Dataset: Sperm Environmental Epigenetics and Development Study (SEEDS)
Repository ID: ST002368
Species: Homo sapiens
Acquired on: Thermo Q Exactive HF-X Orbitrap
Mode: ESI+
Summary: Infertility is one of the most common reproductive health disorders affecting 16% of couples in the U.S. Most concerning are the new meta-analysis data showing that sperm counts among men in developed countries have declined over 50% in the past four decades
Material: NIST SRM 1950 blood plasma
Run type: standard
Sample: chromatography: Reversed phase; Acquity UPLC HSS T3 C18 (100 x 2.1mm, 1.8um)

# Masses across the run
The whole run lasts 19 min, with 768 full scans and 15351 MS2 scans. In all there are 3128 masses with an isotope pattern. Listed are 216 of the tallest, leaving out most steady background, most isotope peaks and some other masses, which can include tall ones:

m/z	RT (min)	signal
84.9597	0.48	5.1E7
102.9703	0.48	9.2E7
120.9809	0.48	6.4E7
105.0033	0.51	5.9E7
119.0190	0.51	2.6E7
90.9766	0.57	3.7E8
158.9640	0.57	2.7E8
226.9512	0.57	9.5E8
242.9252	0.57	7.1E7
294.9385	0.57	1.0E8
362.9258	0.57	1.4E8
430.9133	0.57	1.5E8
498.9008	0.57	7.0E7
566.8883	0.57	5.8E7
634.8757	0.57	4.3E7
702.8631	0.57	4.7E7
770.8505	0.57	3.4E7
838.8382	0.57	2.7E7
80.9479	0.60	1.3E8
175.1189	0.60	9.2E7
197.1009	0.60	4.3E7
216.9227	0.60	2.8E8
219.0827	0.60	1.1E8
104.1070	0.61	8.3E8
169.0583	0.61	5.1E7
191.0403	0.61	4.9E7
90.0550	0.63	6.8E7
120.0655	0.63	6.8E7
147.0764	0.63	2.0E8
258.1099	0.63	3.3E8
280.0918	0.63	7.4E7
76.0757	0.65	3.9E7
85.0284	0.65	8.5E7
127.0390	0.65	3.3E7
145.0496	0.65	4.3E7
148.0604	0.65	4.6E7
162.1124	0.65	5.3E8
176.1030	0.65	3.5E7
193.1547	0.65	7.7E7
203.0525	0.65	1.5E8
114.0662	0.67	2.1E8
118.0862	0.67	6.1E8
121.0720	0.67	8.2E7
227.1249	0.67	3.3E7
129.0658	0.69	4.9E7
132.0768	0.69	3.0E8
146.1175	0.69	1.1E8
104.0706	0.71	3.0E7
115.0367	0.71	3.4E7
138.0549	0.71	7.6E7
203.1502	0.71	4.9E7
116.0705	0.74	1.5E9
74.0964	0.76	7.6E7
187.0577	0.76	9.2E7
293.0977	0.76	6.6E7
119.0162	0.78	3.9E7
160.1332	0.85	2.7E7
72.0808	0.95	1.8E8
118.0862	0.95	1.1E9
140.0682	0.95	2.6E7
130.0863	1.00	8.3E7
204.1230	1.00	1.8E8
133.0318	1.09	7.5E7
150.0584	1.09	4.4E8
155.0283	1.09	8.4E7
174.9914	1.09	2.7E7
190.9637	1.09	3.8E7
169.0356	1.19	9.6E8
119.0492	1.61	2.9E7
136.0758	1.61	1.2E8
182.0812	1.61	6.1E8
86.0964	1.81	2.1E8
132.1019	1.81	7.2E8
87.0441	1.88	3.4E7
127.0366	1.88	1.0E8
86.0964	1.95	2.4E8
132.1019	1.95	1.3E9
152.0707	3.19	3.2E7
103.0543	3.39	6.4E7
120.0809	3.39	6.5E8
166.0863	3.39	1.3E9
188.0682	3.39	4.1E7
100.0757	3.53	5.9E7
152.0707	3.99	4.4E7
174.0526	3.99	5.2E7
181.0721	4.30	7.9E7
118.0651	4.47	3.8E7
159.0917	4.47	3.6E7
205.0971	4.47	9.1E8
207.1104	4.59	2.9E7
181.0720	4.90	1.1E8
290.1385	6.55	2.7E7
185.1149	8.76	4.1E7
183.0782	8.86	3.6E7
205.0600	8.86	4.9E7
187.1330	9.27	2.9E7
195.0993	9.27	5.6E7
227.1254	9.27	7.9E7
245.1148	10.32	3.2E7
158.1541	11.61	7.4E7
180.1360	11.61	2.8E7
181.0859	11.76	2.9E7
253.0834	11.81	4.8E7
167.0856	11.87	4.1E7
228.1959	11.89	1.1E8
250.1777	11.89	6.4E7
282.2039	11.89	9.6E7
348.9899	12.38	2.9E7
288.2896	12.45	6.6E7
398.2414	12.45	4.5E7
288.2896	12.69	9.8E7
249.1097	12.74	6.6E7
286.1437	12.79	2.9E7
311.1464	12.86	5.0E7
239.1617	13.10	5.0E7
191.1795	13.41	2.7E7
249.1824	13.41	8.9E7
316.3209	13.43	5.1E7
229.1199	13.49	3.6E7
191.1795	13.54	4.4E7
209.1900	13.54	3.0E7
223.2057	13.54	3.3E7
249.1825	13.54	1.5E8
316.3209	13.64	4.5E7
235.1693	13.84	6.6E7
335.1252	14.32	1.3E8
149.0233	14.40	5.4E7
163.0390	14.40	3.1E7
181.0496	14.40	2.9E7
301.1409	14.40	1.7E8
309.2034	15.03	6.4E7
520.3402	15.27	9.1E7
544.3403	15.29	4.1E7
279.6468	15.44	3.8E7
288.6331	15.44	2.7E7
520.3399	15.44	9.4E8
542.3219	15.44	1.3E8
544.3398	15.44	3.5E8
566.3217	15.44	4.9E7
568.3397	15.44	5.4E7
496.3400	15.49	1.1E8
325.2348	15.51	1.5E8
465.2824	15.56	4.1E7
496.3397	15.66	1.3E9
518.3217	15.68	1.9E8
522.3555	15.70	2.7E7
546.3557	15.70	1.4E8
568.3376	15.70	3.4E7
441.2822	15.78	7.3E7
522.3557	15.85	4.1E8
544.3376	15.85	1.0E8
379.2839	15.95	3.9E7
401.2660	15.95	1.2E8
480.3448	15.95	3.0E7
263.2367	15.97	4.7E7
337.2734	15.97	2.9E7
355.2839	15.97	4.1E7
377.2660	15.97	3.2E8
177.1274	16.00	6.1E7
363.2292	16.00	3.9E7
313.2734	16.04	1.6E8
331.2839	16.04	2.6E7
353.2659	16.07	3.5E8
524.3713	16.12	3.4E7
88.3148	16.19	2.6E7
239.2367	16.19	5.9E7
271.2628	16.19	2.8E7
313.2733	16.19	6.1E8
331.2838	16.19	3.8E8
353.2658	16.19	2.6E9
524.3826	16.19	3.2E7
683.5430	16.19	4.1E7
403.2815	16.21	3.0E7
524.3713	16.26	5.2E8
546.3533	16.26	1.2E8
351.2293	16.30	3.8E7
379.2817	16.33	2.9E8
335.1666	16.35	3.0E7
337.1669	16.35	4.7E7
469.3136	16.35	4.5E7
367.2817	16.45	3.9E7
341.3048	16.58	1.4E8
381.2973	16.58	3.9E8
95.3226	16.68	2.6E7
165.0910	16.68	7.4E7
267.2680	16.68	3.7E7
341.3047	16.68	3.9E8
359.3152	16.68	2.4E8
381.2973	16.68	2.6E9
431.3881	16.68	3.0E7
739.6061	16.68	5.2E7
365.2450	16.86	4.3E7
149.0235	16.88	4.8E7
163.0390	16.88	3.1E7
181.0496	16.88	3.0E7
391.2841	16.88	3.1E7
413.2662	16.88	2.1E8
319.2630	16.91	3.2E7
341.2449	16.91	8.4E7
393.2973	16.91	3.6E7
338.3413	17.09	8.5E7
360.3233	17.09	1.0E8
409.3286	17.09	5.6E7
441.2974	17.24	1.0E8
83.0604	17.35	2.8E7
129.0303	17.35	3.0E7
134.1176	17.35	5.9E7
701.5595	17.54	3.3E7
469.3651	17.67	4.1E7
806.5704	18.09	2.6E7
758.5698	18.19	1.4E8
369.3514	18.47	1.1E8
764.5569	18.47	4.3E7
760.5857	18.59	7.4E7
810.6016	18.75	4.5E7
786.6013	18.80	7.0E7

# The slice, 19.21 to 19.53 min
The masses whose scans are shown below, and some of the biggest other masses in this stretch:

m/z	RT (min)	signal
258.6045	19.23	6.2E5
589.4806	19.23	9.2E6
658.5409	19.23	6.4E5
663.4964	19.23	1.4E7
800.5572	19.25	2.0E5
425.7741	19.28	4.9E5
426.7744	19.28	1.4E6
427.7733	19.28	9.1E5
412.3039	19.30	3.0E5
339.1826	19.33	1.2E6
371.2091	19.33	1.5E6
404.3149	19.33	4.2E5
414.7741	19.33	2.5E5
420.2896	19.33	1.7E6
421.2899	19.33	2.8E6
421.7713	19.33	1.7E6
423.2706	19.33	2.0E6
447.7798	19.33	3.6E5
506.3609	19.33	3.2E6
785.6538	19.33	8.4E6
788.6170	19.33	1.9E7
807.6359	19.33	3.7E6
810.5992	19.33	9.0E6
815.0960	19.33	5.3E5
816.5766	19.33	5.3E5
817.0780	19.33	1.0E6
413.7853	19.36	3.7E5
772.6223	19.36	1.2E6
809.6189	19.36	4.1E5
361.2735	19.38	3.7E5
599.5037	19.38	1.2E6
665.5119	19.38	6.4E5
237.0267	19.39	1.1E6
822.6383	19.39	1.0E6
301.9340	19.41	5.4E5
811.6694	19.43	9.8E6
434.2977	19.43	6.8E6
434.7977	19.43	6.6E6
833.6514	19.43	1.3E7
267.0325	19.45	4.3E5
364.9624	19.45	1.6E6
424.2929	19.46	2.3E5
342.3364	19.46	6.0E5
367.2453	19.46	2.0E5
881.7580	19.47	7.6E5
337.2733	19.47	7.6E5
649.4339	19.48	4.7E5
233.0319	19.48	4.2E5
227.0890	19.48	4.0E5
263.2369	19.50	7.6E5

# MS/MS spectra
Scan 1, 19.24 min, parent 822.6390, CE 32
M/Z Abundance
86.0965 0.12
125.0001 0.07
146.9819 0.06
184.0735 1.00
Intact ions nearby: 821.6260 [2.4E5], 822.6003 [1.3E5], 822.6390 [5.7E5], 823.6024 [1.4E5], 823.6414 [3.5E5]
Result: Likely the lipid PC O-40:5 (C48H88NO7P, [M+H]+).
Annotated peaks:
184.0735 C5H15NO4P+
125.0001 C2H6O4P+
86.0965 C5H12N+

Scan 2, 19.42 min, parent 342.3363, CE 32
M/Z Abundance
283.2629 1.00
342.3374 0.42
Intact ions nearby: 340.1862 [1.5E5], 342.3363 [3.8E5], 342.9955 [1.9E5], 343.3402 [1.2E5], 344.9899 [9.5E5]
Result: Likely formula C21H44NO2 ([M]+, ion C21H44NO2+). Likely class: Organonitrogen compounds.
Annotated peaks:
342.3374 precursor
283.2629 C18H35O2+ loss of C3H9N
Ranked candidates for C21H44NO2 [M]+:
hexadecanoylcholine, CCCCCCCCCCCCCCCC(=O)OCC[N+](C)(C)C, p=0.54
something else, p=0.46

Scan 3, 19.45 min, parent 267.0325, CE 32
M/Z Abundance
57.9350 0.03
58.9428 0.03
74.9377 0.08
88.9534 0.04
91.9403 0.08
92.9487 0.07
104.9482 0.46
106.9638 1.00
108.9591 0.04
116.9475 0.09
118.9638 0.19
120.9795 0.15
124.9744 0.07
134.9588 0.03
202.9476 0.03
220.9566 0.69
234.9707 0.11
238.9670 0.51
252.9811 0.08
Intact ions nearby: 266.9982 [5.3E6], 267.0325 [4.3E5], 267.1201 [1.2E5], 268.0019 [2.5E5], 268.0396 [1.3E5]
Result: Likely inorganic or metal-containing ion. The spectrum may be mixed.

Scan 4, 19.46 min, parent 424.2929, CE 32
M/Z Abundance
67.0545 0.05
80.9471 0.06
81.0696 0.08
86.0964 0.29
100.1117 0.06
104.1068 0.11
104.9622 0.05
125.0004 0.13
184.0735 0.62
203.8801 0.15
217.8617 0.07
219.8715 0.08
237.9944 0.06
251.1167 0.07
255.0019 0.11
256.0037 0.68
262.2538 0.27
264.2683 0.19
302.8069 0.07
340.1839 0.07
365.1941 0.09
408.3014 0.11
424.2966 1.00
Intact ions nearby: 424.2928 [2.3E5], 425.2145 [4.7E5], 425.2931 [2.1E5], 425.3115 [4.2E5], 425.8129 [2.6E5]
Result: Low-mass fragments fit 104.1068 C5H14NO+, 100.1117 C6H14N+, 86.0964 C5H12N+, 81.0696 C6H9+, 67.0545 C5H7+. Often a marker: 104.1068 (choline); isomers are possible.

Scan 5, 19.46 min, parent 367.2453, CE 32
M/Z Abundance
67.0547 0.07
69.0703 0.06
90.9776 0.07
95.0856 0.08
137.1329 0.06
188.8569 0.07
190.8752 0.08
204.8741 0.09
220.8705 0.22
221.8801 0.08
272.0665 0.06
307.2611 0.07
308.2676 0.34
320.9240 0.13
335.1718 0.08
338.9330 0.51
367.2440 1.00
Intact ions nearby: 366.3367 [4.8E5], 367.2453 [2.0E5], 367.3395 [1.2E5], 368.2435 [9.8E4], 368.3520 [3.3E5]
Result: Low-mass fragments fit 137.1329 C10H17+, 95.0856 C7H11+, 69.0703 C5H9+, 67.0547 C5H7+.

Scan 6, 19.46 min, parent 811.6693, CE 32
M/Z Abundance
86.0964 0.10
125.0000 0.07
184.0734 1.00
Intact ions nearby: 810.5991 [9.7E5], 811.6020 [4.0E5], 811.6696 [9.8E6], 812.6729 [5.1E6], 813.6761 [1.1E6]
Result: Level 3: SM 42:3;O2 | C47H91N2O6P | [M+H]+.
Annotated peaks:
184.0734 C5H15NO4P+
125.0000 C2H6O4P+
86.0964 C5H12N+

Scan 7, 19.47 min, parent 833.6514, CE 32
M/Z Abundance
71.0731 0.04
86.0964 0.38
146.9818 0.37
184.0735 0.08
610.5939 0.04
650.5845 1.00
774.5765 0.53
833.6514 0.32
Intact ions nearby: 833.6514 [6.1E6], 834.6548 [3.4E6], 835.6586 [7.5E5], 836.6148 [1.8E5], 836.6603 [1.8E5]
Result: Likely formula C47H91N2O6P ([M+Na]+, ion C47H91N2NaO6P+). Likely class: Sphingolipids.
Annotated peaks:
833.6514 precursor
774.5765 C44H82NNaO6P+ loss of C3H9N
610.5939 C42H76NO+
146.9818 C2H5NaO4P+
86.0964 C5H12N+

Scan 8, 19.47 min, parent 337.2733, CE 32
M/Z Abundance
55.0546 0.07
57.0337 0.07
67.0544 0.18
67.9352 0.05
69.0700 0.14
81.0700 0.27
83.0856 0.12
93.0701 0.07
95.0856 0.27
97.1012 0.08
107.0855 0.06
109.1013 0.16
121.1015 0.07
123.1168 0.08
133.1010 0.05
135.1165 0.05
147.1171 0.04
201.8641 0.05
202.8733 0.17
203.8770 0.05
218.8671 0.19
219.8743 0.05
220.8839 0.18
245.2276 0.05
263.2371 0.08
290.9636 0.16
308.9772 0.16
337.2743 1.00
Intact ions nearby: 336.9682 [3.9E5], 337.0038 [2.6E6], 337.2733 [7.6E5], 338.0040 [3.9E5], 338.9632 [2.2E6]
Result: Likely the lipid MG 18:2 (C21H38O4, [M+H-H2O]+). The spectrum may be mixed.
Annotated peaks:
337.2743 precursor
263.2371 C18H31O+ loss of C3H6O2
147.1171 C11H15+
135.1165 C10H15+
133.1010 C10H13+
123.1168 C9H15+
121.1015 C9H13+
109.1013 C8H13+
107.0855 C8H11+
97.1012 C7H13+
95.0856 C7H11+
93.0701 C7H9+
83.0856 C6H11+
81.0700 C6H9+
69.0700 C5H9+
67.0544 C5H7+
57.0337 C3H5O+
55.0546 C4H7+

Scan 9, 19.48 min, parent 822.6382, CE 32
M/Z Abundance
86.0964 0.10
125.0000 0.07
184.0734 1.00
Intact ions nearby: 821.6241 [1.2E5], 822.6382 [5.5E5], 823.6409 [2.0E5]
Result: [M+H]+ of PC O-40:5, C48H88NO7P (rule-based lipid annotation). Sum composition; the individual chains are not resolved.
Annotated peaks:
184.0734 C5H15NO4P+
125.0000 C2H6O4P+
86.0964 C5H12N+

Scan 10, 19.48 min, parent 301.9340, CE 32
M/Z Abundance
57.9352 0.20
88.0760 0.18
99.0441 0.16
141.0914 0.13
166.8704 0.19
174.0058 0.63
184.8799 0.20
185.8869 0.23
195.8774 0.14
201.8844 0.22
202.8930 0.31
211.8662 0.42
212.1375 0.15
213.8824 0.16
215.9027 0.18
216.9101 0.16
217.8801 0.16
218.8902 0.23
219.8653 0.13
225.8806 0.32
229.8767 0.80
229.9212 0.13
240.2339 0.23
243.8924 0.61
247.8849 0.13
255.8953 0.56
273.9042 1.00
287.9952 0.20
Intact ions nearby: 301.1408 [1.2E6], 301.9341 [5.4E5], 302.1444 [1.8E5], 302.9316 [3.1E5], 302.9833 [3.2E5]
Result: Likely inorganic or metal-containing ion.

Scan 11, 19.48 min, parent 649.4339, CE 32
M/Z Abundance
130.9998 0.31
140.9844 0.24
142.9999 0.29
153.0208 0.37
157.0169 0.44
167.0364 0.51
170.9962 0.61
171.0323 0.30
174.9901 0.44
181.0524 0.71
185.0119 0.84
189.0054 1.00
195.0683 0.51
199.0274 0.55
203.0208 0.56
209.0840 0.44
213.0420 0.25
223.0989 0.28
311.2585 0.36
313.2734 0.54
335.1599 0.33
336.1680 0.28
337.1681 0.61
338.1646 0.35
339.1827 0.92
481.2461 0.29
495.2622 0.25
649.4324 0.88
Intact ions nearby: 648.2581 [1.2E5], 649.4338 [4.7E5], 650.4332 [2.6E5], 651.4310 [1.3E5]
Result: No confident match or formula.

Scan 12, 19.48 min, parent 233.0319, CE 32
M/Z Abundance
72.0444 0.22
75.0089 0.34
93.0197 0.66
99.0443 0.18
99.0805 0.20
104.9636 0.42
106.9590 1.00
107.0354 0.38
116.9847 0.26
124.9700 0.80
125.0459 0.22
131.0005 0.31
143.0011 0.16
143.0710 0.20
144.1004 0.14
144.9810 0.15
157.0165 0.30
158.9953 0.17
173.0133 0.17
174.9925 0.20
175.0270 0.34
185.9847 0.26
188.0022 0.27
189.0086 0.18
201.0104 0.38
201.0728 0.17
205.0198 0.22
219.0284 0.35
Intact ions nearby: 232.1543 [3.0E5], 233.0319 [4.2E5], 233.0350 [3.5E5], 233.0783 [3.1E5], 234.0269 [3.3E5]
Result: Low-mass fragments fit 107.0354 C4H3N4+, 99.0443 C5H7O2+, 72.0444 C3H6NO+. The spectrum may be mixed.

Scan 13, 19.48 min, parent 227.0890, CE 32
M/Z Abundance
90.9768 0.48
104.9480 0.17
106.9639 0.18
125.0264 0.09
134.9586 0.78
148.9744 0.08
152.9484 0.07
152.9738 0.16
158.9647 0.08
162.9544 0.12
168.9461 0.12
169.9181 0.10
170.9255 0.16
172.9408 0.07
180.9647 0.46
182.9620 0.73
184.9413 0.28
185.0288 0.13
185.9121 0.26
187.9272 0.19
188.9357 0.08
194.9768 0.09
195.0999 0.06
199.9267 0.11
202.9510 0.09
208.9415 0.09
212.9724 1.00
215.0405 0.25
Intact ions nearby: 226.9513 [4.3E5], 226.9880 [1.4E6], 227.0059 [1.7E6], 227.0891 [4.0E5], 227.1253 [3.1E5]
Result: Likely inorganic or metal-containing ion. The spectrum may be mixed.

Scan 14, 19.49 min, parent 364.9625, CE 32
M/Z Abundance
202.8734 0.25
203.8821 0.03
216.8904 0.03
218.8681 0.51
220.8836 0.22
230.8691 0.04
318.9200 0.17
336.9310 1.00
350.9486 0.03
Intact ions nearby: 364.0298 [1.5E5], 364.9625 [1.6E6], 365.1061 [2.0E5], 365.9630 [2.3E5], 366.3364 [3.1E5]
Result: Likely inorganic or metal-containing ion.

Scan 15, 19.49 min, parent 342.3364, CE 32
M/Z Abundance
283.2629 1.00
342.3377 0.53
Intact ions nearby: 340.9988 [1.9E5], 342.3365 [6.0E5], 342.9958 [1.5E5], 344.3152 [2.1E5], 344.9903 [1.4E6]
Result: Likely formula C21H44NO2 ([M]+, ion C21H44NO2+). Likely class: Organonitrogen compounds.
Annotated peaks:
342.3377 precursor
283.2629 C18H35O2+ loss of C3H9N
Ranked candidates for C21H44NO2 [M]+:
hexadecanoylcholine, CCCCCCCCCCCCCCCC(=O)OCC[N+](C)(C)C, p=0.54
something else, p=0.46

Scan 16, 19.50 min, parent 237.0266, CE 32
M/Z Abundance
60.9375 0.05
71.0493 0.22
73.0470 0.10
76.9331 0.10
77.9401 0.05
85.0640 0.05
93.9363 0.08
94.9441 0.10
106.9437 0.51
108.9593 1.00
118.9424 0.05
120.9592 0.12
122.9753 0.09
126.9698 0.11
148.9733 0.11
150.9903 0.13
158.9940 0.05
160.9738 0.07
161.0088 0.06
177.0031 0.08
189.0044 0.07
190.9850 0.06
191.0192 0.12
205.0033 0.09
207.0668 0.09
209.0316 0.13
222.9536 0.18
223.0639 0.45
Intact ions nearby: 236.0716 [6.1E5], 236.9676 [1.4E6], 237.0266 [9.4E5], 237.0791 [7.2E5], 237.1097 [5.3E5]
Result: Low-mass fragments fit 71.0493 C4H7O+. The spectrum may be mixed.

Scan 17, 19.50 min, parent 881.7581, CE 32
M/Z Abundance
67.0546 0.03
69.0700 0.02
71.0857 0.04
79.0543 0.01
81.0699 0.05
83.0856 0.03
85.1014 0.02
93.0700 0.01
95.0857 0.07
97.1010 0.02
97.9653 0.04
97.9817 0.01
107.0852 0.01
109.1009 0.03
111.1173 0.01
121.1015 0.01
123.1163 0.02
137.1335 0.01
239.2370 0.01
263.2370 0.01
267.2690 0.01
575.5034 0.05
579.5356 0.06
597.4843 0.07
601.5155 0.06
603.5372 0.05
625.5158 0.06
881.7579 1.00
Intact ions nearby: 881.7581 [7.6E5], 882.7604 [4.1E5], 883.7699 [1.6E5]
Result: Likely formula C55H102O6 ([M+Na]+, ion C55H102NaO6+). Likely class: Glycerolipids.
Annotated peaks:
881.7579 precursor
625.5158 C39H70NaO4+
601.5155 C37H70NaO4+
597.4843 C37H66NaO4+
579.5356 C37H71O4+
575.5034 C37H67O4+
267.2690 C18H35O+
263.2370 C18H31O+
239.2370 C16H31O+
137.1335 C10H17+
123.1163 C9H15+
121.1015 C9H13+
111.1173 C8H15+
109.1009 C8H13+
107.0852 C8H11+
97.1010 C7H13+
95.0857 C7H11+
93.0700 C7H9+
85.1014 C6H13+
83.0856 C6H11+
81.0699 C6H9+
79.0543 C6H7+
71.0857 C5H11+
69.0700 C5H9+
67.0546 C5H7+

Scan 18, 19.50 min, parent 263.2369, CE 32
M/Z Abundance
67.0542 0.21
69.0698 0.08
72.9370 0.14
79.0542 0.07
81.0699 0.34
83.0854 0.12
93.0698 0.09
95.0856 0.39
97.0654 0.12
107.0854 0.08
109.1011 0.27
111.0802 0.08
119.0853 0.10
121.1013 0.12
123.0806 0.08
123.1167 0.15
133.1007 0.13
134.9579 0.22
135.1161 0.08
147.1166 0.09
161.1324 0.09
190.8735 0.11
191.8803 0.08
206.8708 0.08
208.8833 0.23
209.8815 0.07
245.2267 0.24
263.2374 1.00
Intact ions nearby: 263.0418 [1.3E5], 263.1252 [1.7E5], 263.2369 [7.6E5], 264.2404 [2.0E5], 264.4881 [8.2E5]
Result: Composition C18H31O+; not identified further.
Annotated peaks:
263.2374 precursor
245.2267 C18H29+ loss of H2O
161.1324 C12H17+
147.1166 C11H15+
135.1161 C10H15+
133.1007 C10H13+
123.1167 C9H15+
123.0806 C8H11O+
121.1013 C9H13+
119.0853 C9H11+
111.0802 C7H11O+
109.1011 C8H13+
107.0854 C8H11+
97.0654 C6H9O+
95.0856 C7H11+
93.0698 C7H9+
83.0854 C6H11+
81.0699 C6H9+
79.0542 C6H7+
69.0698 C5H9+
67.0542 C5H7+

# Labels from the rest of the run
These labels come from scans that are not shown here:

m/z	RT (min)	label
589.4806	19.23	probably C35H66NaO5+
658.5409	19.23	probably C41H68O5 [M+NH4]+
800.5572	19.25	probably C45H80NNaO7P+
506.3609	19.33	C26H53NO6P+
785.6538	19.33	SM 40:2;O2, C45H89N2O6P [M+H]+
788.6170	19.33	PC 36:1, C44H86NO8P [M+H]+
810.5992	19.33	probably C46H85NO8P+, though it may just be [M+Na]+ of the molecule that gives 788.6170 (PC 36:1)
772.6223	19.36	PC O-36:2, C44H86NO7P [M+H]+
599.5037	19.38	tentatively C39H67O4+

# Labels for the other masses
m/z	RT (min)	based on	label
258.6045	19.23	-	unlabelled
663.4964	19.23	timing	probably [M+Na]+ of the molecule that gives 658.5409 (C41H68O5)
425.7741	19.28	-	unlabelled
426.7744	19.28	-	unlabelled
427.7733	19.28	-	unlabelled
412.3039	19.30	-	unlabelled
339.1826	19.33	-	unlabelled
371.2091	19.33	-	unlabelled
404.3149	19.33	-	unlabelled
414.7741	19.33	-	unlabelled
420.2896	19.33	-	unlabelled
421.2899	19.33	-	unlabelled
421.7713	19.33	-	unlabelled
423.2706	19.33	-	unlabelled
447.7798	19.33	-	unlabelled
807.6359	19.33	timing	probably [M+Na]+ of the molecule that gives 785.6538 (SM 40:2;O2)
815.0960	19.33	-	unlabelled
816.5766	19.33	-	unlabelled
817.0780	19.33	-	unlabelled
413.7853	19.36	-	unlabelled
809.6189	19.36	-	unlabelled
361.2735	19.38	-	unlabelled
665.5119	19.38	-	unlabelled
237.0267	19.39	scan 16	unlabelled
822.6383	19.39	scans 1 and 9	likely PC O-40:5, C48H88NO7P [M+H]+
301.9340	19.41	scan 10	probably an inorganic or metal-containing ion
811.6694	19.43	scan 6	SM 42:3;O2, C47H91N2O6P [M+H]+
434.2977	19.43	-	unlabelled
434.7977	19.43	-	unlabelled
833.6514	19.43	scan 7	probably C47H91N2O6P [M+Na]+
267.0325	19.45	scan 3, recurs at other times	probably an inorganic or metal-containing ion (perhaps background, or a peak's tail)
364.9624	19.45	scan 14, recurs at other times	probably an inorganic or metal-containing ion (perhaps background, or a peak's tail)
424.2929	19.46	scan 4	unlabelled
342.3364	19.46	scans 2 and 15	probably C21H44NO2 [M]+
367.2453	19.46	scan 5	unlabelled
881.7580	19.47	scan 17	probably C55H102O6 [M+Na]+
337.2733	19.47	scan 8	likely MG 18:2, C21H38O4 [M+H-H2O]+ (the spectrum may be mixed)
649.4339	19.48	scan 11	unlabelled
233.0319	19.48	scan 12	unlabelled
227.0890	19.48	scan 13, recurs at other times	probably an inorganic or metal-containing ion (perhaps background, or a peak's tail)
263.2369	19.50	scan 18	C18H31O+

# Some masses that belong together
- At 19.23 min, 2 masses probably come from one molecule, C41H68O5: 658.5409 [M+NH4]+ and 663.4964 [M+Na]+.
- At 19.33 min, 2 masses probably come from one molecule, SM 40:2;O2 (C45H89N2O6P): 785.6538 [M+H]+ and 807.6359 [M+Na]+.